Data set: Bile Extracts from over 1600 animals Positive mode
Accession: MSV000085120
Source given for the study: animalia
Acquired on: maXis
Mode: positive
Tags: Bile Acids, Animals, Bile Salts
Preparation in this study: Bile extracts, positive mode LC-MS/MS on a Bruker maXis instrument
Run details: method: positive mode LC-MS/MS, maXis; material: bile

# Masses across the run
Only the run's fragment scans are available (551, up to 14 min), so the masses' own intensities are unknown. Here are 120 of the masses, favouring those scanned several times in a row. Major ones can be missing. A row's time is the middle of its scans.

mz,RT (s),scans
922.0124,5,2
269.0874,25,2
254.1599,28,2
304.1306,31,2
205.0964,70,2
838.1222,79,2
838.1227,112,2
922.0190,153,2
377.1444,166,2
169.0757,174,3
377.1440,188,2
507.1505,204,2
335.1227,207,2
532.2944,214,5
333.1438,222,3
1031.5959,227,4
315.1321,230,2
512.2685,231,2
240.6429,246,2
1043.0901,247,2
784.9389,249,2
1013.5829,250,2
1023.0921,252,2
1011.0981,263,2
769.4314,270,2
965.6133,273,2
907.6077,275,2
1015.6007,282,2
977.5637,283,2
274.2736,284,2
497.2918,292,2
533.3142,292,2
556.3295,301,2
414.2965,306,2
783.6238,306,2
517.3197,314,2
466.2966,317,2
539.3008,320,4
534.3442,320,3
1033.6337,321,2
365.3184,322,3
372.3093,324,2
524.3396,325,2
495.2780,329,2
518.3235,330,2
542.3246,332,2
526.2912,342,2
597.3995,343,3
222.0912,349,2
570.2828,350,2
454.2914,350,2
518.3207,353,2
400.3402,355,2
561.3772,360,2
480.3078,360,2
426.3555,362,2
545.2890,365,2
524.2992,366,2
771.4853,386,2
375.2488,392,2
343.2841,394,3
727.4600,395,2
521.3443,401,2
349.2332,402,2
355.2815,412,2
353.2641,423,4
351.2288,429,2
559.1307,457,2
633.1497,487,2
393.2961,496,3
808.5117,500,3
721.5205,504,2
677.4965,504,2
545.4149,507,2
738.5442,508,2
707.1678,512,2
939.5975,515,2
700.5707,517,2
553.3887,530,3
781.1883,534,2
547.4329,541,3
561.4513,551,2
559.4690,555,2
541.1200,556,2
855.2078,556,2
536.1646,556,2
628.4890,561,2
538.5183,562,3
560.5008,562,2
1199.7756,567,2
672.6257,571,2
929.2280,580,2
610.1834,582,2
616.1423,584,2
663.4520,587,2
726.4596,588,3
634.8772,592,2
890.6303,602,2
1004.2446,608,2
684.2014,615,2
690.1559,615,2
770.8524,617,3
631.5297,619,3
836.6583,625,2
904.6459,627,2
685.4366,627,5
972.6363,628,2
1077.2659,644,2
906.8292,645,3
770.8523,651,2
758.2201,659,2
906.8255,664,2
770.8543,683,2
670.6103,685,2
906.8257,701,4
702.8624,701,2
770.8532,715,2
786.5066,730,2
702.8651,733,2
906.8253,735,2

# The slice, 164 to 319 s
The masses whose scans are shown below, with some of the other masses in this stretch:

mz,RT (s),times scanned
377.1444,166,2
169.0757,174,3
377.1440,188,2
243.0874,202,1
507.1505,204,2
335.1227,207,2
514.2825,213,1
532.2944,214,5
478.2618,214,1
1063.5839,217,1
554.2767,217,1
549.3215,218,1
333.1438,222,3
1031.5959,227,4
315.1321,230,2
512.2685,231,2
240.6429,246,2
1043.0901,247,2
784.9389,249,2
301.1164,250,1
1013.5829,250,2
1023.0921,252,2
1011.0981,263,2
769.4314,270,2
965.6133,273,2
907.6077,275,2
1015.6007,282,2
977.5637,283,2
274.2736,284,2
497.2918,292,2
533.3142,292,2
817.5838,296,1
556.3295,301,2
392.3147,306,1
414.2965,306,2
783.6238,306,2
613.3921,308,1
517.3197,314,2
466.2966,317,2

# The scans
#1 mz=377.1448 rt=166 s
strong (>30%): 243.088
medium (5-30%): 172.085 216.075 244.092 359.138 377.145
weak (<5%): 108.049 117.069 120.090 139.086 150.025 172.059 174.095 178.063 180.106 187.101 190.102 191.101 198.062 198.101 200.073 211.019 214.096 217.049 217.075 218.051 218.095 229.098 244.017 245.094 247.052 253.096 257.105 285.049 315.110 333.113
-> Riboflavin, Cc1cc2nc3c(=O)[nH]c(=O)nc-3n(CC(O)C(O)C(O)CO)c2cc1C; C17H20N4O6, [M+H]+. No standard was run.
Peak assignments: 139.086 C7H11N2O+ | 172.085 C10H10N3+ | 216.075 C11H10N3O2+ loss of C6H11NO4 | 218.095 C16H12N+ | 377.145 C17H21N4O6+ precursor
Ranked candidates for C17H20N4O6 [M+H]+: Riboflavin, Cc1cc2nc3c(=O)[nH]c(=O)nc-3n(CC(O)C(O)C(O)CO)c2cc1C, p=91% | something else, p=9%

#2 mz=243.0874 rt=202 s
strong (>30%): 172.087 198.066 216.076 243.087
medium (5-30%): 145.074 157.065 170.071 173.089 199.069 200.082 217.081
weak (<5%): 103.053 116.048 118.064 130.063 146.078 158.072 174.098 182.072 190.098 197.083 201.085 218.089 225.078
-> Putatively lumichrome (C12H10N4O2, [M+H]+): Cc1cc2nc3[nH]c(=O)[nH]c(=O)c3nc2cc1C.
Peak assignments: 103.053 C8H7+ loss of C4H4N4O2 | 118.064 C8H8N+ loss of C4H3N3O2 | 130.063 C9H8N+ loss of C3H3N3O2 | 145.074 C9H9N2+ loss of C3H2N2O2 | 170.071 C10H8N3+ loss of C2H3NO2 | 172.087 C10H10N3+ loss of C2HNO2 | 197.083 C11H9N4+ loss of CH2O2 | 198.066 C11H8N3O+ loss of CH3NO | 200.082 C11H10N3O+ loss of HNCO | 216.076 C11H10N3O2+ loss of HCN | 225.078 C12H9N4O+ loss of H2O | 243.087 C12H11N4O2+ precursor

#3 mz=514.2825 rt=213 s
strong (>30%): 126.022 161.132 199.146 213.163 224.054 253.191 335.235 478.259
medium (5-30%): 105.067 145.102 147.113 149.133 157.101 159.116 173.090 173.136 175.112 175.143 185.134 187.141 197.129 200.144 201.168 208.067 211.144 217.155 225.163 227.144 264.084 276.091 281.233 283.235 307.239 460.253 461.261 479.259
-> Composition C26H44NO7S+; not identified further.
Peak assignments: 126.022 C2H8NO3S+ | 145.102 C11H13+ | 149.133 C11H17+ | 157.101 C12H13+ | 159.116 C12H15+ | 161.132 C12H17+ | 173.136 C10H21S+ | 175.112 C12H15O+ | 185.134 C11H21S+ | 199.146 C15H19+ | 201.168 C12H25S+ | 213.163 C16H21+ | 225.163 C17H21+ | 276.091 C11H18NO5S+ | 307.239 C23H31+ | 335.235 C24H31O+ | 460.253 C26H38NO4S+ loss of 3 H2O | 478.259 C26H40NO5S+ loss of 2 H2O

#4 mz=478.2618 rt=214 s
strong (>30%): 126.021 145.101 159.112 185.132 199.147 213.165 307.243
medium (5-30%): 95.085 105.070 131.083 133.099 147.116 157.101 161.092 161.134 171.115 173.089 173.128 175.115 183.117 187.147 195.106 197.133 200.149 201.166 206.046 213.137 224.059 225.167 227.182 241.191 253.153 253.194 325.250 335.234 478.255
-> Composition C26H40NO5S+; not identified further. May be an in-source fragment.
Peak assignments: 95.085 C7H11+ | 105.070 C8H9+ | 126.021 C2H8NO3S+ | 133.099 C10H13+ | 145.101 C11H13+ | 147.116 C11H15+ | 157.101 C12H13+ | 171.115 C13H15+ | 175.115 C9H19OS+ | 183.117 C14H15+ | 185.132 C14H17+ | 187.147 C14H19+ | 195.106 C8H19O3S+ | 197.133 C15H17+ | 199.147 C15H19+ | 201.166 C12H25S+ | 224.059 C7H14NO5S+ | 225.167 C14H25S+ | 227.182 C14H27S+ | 253.194 C19H25+ | 325.250 C23H33O+ loss of C3H7NO4S | 335.234 C24H31O+ | 478.255 C26H40NO5S+ precursor

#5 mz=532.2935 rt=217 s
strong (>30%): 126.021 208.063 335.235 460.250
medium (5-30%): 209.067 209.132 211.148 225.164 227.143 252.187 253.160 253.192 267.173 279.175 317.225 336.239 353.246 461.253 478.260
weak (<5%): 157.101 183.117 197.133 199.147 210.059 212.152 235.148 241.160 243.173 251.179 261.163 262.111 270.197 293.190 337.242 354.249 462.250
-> Ion C26H46NO8S+, likely [M+H]+ of C26H45NO8S; structure open.
Peak assignments: 126.021 C2H8NO3S+ | 157.101 C12H13+ | 183.117 C14H15+ | 197.133 C15H17+ | 199.147 C15H19+ | 208.063 C7H14NO4S+ | 209.132 C16H17+ | 211.148 C16H19+ | 225.164 C17H21+ | 227.143 C16H19O+ | 243.173 C17H23O+ | 253.160 C15H25OS+ | 267.173 C19H23O+ | 317.225 C24H29+ | 335.235 C24H31O+ | 353.246 C24H33O2+ | 460.250 C26H38NO4S+ | 478.260 C26H40NO5S+ loss of 3 H2O

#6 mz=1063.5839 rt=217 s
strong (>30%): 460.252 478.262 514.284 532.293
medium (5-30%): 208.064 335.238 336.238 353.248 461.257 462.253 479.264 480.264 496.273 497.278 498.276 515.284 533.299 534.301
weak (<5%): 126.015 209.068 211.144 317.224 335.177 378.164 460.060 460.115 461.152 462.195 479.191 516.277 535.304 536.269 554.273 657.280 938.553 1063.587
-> Appears at about the same time as scan 5, and together they fit one molecule, C26H45NO8S, as [M+H]+ there and [2M+H]+ here. The ion is then C52H91N2O16S2+.
Peak assignments: 208.064 C7H14NO4S+ | 1063.587 C52H91N2O16S2+ precursor

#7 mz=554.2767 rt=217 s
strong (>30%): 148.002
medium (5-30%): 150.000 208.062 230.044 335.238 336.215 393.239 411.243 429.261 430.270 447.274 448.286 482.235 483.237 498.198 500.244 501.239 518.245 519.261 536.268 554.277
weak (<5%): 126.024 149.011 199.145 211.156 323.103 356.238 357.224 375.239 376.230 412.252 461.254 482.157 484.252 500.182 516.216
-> Comes out with scan 5, and the two masses fit one molecule, C26H45NO8S, as [M+H]+ there and [M+Na]+ here. The ion is then C26H45NNaO8S+.
Peak assignments: 208.062 C7H14NO4S+ | 536.268 C26H43NNaO7S+ loss of H2O | 554.277 C26H45NNaO8S+ precursor
Ranked candidates for C26H45NO8S [M+Na]+: CC(CCC(=O)NCCS(=O)(=O)O)C1CCC2C3C(O)C(O)C4CC(O)CCC4(C)C3CC(O)C12C (in silico), p=8% | CC(CCC(=O)NCCS(=O)(=O)O)C1CCC2C3C(O)CC4C(O)C(O)CCC4(C)C3CC(O)C12C, p=4% | something else, p=88%

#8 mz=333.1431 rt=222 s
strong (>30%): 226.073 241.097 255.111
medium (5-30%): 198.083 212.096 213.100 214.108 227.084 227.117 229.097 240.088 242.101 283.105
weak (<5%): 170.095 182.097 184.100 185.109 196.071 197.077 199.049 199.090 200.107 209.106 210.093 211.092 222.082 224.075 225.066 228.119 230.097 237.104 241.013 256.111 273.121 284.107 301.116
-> Ion C17H21N2O5+, likely [M+H]+ of C17H20N2O5; structure open.
Peak assignments: 213.100 C13H13N2O+ loss of C4H8O4 | 214.108 C10H16NO4+ loss of C7H5NO | 227.117 C14H15N2O+ loss of C3H6O4 | 229.097 C13H13N2O2+ loss of C4H8O3 | 241.097 C14H13N2O2+ loss of C3H8O3 | 255.111 C15H15N2O2+ loss of C2H6O3 | 283.105 C16H15N2O3+

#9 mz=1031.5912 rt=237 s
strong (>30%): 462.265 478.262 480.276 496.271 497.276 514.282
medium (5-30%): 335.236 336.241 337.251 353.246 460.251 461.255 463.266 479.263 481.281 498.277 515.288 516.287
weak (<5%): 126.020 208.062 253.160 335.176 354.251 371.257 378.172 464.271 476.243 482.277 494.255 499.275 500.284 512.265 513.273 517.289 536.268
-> Composition C52H91N2O14S2+; not identified further.
Peak assignments: 208.062 C7H14NO4S+

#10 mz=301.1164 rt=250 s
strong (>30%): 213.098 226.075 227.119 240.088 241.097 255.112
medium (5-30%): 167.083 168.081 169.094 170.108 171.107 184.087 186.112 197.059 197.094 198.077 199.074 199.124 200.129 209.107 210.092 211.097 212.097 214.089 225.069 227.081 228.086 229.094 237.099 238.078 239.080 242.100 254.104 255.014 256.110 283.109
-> Ion C16H17N2O4+, likely [M+H]+ of C16H16N2O4; structure open.
Peak assignments: 168.081 C12H10N+ loss of C4H7NO4 | 197.059 C13H9O2+ loss of C3H8N2O2 | 197.094 C14H13O+ loss of C2H4N2O3 | 198.077 C9H12NO4+ loss of C7H5N | 199.074 C13H11O2+ loss of C3H6N2O2 | 199.124 C13H15N2+ loss of C3H2O4 | 209.107 C14H13N2+ loss of C2H4O4 | 210.092 C14H12NO+ loss of C2H5NO3 | 227.081 C13H11N2O2+ loss of C3H6O2 | 227.119 C14H15N2O+ loss of C2H2O3 | 229.094 C13H13N2O2+ loss of C3H4O2 | 239.080 C14H11N2O2+ loss of C2H6O2 | 241.097 C14H13N2O2+ loss of C2H4O2 | 255.112 C15H15N2O2+ loss of CH2O2 | 283.109 C16H15N2O3+ loss of H2O

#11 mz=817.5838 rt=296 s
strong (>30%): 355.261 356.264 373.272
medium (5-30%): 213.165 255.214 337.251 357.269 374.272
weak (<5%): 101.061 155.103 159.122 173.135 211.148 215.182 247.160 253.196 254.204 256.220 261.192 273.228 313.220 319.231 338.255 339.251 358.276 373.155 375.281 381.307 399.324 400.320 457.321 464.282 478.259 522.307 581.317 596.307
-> Composition C48H81O10+; not identified further. Class: Steroids and steroid derivatives.
Peak assignments: 337.251 C24H33O+ | 355.261 C24H35O2+ | 373.272 C24H37O3+

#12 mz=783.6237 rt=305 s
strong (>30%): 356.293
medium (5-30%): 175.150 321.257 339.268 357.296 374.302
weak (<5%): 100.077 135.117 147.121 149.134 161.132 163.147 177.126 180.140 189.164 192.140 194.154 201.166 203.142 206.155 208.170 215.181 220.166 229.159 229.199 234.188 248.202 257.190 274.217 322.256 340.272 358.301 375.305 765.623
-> Composition C48H83N2O6+; not identified further.
Peak assignments: 321.257 C24H33+ | 339.268 C24H35O+ | 356.293 C24H38NO+
Ranked candidates for C24H41NO3 [2M+H]+: CC(CCC(N)=O)C1CCC2C3CC(O)C4CC(O)CCC4(C)C3CCC12C (in silico), p=17% | CC(CCC(N)=O)C1CCC2C3C(O)CC4CC(O)CCC4(C)C3CCC12C, p=14% | something else, p=69%

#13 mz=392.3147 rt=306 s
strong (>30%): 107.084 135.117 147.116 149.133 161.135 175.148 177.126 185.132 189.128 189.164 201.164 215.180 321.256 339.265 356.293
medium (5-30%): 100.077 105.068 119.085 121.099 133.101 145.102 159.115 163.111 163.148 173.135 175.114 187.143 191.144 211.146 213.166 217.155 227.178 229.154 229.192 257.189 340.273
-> Ion C24H42NO3+, likely [M+H]+ of C24H41NO3; structure open. Class: Steroids and steroid derivatives.
Peak assignments: 100.077 C5H10NO+ | 105.068 C8H9+ | 107.084 C8H11+ | 119.085 C9H11+ | 133.101 C10H13+ | 135.117 C10H15+ | 145.102 C11H13+ | 147.116 C11H15+ | 149.133 C11H17+ | 159.115 C12H15+ | 163.111 C11H15O+ | 163.148 C12H19+ | 175.148 C13H19+ | 177.126 C12H17O+ | 185.132 C14H17+ | 189.128 C13H17O+ | 189.164 C14H21+ | 191.144 C13H19O+ | 201.164 C15H21+ loss of C9H21NO3 | 211.146 C16H19+ | 215.180 C16H23+ loss of C8H19NO3 | 321.256 C24H33+ | 339.265 C24H35O+ loss of 2 H2O + NH3 | 356.293 C24H38NO+ loss of 2 H2O
Ranked candidates for C24H41NO3 [M+H]+: CC(CCC(N)=O)C1CCC2C3C(O)CC4CC(O)CCC4(C)C3CCC12C, p=23% | CC(CCC(N)=O)C1CCC2C3CC(O)C4CC(O)CCC4(C)C3CCC12C (in silico), p=8% | something else, p=69%

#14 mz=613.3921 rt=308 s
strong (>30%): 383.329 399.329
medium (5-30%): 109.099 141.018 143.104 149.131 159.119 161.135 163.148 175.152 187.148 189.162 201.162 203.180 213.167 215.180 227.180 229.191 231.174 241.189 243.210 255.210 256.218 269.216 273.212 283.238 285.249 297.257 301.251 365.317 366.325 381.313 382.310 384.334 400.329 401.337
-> Ion C33H57O10+, likely [M+H]+ of C33H56O10; structure open.
Peak assignments: 141.018 C6H5O4+ | 149.131 C11H17+ | 163.148 C12H19+ | 187.148 C14H19+ | 189.162 C14H21+ | 201.162 C15H21+ | 203.180 C15H23+ | 215.180 C16H23+ | 227.180 C17H23+ | 231.174 C16H23O+ | 243.210 C18H27+ | 255.210 C19H27+ | 297.257 C22H33+ | 301.251 C21H33O+ | 383.329 C27H43O+ | 401.337 C27H45O2+

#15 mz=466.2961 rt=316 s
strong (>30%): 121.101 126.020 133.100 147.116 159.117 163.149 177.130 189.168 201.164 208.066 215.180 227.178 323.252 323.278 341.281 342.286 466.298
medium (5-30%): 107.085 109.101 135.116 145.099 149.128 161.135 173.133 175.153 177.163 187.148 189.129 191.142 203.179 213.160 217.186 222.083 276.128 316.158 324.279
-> Composition C26H44NO4S+; not identified further.
Peak assignments: 107.085 C8H11+ | 109.101 C8H13+ | 121.101 C9H13+ | 126.020 C5H4NO3+ | 133.100 C10H13+ | 135.116 C10H15+ | 147.116 C11H15+ | 159.117 C12H15+ | 161.135 C9H21S+ | 163.149 C12H19+ | 173.133 C13H17+ | 175.153 C10H23S+ | 177.130 C9H21OS+ | 177.163 C13H21+ | 187.148 C14H19+ | 189.129 C10H21OS+ | 189.168 C11H25S+ | 191.142 C13H19O+ | 201.164 C15H21+ | 203.179 C15H23+ | 215.180 C16H23+ | 227.178 C17H23+ | 316.158 C15H26NO4S+ loss of C11H18 | 323.278 C21H39S+ loss of C5H5NO4 | 341.281 C24H37O+ loss of C2H7NO3S | 466.298 C26H44NO4S+ precursor

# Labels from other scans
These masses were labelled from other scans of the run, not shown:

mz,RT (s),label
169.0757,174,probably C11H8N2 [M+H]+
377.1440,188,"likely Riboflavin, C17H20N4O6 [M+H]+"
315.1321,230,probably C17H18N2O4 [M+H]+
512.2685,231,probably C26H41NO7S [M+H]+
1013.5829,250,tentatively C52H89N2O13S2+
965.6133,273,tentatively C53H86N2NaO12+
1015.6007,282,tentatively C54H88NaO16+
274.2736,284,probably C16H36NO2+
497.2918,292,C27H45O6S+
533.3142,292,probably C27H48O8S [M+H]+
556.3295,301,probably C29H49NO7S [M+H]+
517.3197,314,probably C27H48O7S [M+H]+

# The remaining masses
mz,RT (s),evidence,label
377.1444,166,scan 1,"Riboflavin, C17H20N4O6 [M+H]+"
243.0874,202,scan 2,"putatively lumichrome, C12H10N4O2 [M+H]+"
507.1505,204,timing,probably [2M+Na]+ of the molecule that gives 243.0874 (putatively lumichrome)
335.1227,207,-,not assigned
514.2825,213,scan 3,C26H44NO7S+
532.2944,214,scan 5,probably C26H45NO8S [M+H]+
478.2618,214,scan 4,C26H40NO5S+
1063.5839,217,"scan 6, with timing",probably [2M+H]+ of the molecule that gives 532.2944 (C26H45NO8S)
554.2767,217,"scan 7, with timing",probably [M+Na]+ of the molecule that gives 532.2944 (C26H45NO8S)
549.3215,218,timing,probably [M+NH4]+ of the molecule that gives 532.2944 (C26H45NO8S)
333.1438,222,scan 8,probably C17H20N2O5 [M+H]+
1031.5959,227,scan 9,C52H91N2O14S2+
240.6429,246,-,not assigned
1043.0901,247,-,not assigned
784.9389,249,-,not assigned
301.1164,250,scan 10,probably C16H16N2O4 [M+H]+
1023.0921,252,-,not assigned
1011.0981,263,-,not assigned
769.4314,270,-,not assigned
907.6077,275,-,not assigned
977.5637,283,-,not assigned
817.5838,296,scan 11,C48H81O10+
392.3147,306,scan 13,probably C24H41NO3 [M+H]+
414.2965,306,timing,probably [M+Na]+ of the molecule that gives 392.3147 (C24H41NO3)
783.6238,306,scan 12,C48H83N2O6+
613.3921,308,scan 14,probably C33H56O10 [M+H]+
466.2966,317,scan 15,C26H44NO4S+

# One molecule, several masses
- At 202 s, 2 masses probably come from one molecule, putatively lumichrome (C12H10N4O2): 243.0874 [M+H]+ and 507.1505 [2M+Na]+.
- At 214 s, 4 masses probably come from one molecule, C26H45NO8S: 532.2944 [M+H]+, 554.2767 [M+Na]+, 549.3215 [M+NH4]+ and 1063.5839 [2M+H]+.
- At 306 s, 2 masses probably come from one molecule, C24H41NO3: 392.3147 [M+H]+ and 414.2965 [M+Na]+.